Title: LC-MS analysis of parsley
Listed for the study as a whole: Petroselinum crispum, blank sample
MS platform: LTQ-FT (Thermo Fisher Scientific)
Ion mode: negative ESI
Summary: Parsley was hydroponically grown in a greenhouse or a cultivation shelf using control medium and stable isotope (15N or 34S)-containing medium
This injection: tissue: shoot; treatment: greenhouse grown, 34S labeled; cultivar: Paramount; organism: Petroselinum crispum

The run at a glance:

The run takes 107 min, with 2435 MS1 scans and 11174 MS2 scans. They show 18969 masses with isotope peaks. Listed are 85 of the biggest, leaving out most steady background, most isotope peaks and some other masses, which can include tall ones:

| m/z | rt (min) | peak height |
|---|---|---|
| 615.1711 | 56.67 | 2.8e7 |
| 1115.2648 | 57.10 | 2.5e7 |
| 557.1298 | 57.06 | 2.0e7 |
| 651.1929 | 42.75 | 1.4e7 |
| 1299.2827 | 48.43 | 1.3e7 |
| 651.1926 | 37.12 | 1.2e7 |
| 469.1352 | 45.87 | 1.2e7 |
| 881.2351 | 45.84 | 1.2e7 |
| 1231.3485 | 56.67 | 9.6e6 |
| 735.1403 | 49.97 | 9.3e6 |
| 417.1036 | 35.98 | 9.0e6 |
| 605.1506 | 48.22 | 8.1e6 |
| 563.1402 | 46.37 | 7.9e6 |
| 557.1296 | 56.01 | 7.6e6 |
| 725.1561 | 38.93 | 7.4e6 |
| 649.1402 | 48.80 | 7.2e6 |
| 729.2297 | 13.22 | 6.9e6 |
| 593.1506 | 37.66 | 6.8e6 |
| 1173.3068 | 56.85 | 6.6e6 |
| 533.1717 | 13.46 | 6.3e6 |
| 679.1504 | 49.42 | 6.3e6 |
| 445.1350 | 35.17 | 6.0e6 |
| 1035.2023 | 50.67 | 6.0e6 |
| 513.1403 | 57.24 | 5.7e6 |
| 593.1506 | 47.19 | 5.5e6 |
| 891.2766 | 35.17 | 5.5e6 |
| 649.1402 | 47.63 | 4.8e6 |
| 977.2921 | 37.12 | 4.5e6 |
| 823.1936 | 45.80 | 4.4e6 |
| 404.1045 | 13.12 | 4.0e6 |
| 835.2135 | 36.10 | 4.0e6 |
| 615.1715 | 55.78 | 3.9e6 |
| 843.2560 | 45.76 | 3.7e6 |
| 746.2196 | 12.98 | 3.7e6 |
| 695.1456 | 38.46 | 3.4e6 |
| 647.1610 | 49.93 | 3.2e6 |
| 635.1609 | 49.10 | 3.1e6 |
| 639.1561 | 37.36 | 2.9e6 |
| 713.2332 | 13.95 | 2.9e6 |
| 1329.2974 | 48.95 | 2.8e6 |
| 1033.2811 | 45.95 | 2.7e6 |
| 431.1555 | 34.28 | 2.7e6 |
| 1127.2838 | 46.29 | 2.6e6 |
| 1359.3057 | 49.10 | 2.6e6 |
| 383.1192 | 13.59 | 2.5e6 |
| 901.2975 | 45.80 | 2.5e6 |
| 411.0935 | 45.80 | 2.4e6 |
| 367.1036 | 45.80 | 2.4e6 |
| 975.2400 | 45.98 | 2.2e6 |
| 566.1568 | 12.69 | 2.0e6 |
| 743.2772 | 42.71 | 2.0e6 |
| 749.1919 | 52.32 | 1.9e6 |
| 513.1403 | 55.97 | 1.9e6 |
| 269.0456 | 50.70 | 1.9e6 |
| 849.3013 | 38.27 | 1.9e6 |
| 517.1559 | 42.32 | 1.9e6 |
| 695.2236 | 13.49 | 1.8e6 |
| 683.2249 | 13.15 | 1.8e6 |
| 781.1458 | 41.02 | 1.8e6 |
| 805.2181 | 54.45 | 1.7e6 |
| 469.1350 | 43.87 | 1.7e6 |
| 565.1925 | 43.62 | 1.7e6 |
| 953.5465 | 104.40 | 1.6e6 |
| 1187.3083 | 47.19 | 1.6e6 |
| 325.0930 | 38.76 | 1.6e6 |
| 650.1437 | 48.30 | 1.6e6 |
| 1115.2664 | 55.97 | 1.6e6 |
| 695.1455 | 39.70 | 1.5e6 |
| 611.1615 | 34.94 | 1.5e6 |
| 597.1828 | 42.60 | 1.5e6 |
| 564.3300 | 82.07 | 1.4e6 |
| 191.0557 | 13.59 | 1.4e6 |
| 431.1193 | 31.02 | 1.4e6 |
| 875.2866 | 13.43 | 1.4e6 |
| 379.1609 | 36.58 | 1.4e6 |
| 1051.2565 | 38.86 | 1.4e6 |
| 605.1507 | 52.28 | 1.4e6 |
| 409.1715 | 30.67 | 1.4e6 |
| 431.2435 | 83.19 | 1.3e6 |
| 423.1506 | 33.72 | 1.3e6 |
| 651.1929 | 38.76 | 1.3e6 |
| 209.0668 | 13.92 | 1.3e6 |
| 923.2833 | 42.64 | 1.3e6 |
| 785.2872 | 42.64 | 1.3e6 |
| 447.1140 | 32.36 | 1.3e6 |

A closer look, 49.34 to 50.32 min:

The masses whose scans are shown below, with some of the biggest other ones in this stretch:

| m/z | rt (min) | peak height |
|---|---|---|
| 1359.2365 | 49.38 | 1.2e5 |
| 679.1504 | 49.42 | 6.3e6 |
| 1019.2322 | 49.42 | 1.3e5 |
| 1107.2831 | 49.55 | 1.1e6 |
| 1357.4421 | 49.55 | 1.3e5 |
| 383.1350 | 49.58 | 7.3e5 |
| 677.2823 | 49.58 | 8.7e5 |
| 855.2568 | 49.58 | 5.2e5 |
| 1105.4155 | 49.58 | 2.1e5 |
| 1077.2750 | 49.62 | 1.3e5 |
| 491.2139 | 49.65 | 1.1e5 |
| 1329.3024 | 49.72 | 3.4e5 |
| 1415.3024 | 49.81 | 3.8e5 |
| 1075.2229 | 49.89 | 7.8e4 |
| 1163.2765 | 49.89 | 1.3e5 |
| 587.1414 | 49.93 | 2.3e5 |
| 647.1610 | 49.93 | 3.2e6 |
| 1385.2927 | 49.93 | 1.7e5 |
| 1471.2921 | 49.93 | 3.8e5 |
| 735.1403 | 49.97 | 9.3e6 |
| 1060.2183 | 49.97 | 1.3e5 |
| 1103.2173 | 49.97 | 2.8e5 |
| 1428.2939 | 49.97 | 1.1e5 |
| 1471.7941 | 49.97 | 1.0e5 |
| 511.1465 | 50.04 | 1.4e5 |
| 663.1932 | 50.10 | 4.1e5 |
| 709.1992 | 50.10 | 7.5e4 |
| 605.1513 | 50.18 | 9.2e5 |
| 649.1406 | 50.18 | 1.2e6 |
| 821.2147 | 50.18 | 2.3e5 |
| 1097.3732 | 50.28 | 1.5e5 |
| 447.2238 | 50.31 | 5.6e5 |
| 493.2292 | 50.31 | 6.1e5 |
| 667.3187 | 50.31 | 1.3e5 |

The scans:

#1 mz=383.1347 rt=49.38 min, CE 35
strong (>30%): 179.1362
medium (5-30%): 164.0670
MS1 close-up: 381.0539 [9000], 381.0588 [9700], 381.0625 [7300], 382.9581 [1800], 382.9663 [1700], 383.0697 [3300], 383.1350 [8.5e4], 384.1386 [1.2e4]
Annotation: Composition C18H23O9-; not identified further. A better scan would help confirm this. Some main peaks are unassigned, so the spectrum may be mixed.

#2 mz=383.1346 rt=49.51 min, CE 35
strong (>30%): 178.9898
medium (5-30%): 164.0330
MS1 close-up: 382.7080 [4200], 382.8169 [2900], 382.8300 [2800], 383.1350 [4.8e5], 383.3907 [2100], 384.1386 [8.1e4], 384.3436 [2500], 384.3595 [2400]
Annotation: Composition C18H23O9-; not identified further. A better scan would help confirm this. Some main peaks are unassigned, so the spectrum may be mixed.

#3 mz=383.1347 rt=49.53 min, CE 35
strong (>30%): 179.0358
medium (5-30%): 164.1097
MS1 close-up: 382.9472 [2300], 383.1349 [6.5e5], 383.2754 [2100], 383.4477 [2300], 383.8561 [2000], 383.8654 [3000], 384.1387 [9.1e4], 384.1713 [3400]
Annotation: Ion C18H23O9-, likely [M-H]- of C18H24O9; structure open. A better scan would help confirm this. (p = 0.90).
Fragment ions: 179.0358 C9H7O4-

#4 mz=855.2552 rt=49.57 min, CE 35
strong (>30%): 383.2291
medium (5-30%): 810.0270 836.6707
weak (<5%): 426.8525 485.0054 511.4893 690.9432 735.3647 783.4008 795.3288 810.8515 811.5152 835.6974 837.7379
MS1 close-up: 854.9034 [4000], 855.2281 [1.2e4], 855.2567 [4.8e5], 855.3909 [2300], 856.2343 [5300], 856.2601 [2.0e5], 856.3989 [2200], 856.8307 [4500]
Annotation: Tentative composition C38H47O22-. (p = 0.57).
Fragment ions: 383.2291 C17H35O9-

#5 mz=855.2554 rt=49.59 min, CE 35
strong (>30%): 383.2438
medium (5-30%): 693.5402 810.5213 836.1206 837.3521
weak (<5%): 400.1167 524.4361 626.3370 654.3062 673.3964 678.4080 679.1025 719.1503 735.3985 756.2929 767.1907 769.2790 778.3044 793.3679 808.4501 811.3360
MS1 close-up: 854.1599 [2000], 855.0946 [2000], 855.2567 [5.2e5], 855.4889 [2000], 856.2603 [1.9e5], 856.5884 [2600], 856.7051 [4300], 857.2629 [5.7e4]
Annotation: Tentative composition C38H47O22-. (p = 0.52).
Fragment ions: 383.2438 C21H35O6-

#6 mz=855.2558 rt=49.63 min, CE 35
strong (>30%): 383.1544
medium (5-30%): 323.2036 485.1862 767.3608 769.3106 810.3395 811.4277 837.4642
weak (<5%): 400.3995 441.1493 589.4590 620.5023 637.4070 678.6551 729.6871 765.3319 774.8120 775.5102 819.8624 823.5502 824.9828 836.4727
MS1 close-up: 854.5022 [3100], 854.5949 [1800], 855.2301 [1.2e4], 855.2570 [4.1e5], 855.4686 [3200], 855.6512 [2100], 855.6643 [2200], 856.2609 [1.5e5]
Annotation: Tentative composition C38H47O22-. (p = 0.80).
Fragment ions: 383.1544 C15H27O11- | 485.1862 C19H33O14-

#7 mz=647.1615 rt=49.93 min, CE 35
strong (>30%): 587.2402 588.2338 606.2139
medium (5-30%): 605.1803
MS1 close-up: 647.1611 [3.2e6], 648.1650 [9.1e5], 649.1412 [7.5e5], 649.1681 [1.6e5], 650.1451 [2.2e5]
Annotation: Composition C30H31O16-; not identified further. A better scan would help confirm this. Some main peaks are unassigned, so the spectrum may be mixed.

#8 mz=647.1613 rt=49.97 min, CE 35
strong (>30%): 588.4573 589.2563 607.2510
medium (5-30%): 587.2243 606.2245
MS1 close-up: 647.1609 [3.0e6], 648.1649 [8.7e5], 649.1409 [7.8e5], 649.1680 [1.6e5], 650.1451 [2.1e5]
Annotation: Composition C30H31O16-; not identified further. A better scan would help confirm this. Some main peaks are unassigned, so the spectrum may be mixed.

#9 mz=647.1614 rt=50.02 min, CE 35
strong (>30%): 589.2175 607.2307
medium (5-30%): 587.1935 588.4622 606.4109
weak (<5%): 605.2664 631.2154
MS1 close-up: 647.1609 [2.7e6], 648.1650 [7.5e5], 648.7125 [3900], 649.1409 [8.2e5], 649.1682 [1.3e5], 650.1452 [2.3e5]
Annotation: Composition C30H31O16-; not identified further. A better scan would help confirm this. Some main peaks are unassigned, so the spectrum may be mixed.

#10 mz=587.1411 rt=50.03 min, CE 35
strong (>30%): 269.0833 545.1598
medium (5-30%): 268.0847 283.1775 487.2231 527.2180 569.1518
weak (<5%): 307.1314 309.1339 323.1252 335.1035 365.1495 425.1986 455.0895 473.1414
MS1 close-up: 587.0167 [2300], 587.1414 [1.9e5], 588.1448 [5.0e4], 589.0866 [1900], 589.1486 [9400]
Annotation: Composition C28H27O14-; not identified further. This ion alone may not settle the call. Some main peaks are unassigned, so the spectrum may be mixed.

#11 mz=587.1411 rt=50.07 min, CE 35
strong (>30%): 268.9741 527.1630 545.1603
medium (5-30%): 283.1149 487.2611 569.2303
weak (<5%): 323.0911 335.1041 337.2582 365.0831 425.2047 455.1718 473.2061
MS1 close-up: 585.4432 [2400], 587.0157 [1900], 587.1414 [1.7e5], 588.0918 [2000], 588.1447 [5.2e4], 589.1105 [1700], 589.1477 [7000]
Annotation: Composition C28H27O14-; not identified further. This ion alone may not settle the call. Some main peaks are unassigned, so the spectrum may be mixed.

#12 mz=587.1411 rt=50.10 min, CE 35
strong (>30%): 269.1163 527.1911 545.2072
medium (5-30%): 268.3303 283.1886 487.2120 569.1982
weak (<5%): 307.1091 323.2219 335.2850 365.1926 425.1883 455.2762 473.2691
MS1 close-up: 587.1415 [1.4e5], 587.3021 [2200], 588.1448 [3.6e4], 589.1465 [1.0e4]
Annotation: Composition C28H27O14-; not identified further. This ion alone may not settle the call. Some main peaks are unassigned, so the spectrum may be mixed.

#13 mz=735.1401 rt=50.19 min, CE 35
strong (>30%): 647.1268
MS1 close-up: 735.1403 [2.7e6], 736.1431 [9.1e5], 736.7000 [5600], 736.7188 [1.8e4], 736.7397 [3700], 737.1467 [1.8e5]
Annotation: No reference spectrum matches. Candidate ion formulas, none certain: C32H31O20- 0.85. Top candidate: [M-H]- of C32H32O20.

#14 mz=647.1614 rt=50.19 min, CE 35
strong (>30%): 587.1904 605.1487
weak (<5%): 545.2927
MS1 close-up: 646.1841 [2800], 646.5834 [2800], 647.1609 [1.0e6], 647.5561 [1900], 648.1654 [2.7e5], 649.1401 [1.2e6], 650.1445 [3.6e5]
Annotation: Composition C30H31O16-; not identified further. A better scan would help confirm this. Some main peaks are unassigned, so the spectrum may be mixed.

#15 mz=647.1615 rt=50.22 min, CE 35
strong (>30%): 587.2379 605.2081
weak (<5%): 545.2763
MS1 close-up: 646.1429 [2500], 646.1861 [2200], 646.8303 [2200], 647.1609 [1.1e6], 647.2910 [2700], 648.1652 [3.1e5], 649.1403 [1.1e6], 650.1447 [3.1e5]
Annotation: Tentative composition C30H31O16-. A better scan would help confirm this. Some main peaks are unassigned, so the spectrum may be mixed.

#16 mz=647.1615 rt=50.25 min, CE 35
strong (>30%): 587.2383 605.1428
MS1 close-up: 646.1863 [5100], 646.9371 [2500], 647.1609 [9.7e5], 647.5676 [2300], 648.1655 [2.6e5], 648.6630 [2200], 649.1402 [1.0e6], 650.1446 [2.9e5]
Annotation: Tentative composition C30H31O16-. Some main peaks are unassigned, so the spectrum may be mixed.

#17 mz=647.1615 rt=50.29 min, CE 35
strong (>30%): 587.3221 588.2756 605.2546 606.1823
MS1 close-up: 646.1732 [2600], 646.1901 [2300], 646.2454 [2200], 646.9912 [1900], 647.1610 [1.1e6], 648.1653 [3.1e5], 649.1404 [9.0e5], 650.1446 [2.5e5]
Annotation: Composition C30H31O16-; not identified further. A better scan would help confirm this. Some main peaks are unassigned, so the spectrum may be mixed.

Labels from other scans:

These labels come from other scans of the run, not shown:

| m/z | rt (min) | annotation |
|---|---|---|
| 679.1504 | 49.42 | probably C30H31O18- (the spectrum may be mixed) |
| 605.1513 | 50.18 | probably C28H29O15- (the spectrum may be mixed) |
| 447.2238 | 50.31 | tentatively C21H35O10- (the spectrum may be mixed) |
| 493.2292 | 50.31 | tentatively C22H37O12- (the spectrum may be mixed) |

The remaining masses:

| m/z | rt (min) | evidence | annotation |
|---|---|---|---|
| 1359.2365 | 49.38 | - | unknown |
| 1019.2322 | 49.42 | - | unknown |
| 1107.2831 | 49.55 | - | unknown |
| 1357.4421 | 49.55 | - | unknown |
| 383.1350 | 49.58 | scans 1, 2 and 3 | probably C18H24O9 [M-H]- |
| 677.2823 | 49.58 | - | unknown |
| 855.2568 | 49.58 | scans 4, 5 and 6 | tentatively C38H47O22- |
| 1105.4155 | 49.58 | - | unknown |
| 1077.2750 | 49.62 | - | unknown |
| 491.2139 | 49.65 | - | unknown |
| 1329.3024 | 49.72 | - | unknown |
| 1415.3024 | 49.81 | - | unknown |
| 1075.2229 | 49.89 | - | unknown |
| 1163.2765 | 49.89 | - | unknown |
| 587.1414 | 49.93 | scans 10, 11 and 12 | probably C28H27O14- (the spectrum may be mixed) |
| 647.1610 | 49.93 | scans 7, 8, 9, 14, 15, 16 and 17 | probably C30H31O16- (the spectrum may be mixed) |
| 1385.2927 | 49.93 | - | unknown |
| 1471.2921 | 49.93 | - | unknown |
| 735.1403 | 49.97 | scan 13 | unknown |
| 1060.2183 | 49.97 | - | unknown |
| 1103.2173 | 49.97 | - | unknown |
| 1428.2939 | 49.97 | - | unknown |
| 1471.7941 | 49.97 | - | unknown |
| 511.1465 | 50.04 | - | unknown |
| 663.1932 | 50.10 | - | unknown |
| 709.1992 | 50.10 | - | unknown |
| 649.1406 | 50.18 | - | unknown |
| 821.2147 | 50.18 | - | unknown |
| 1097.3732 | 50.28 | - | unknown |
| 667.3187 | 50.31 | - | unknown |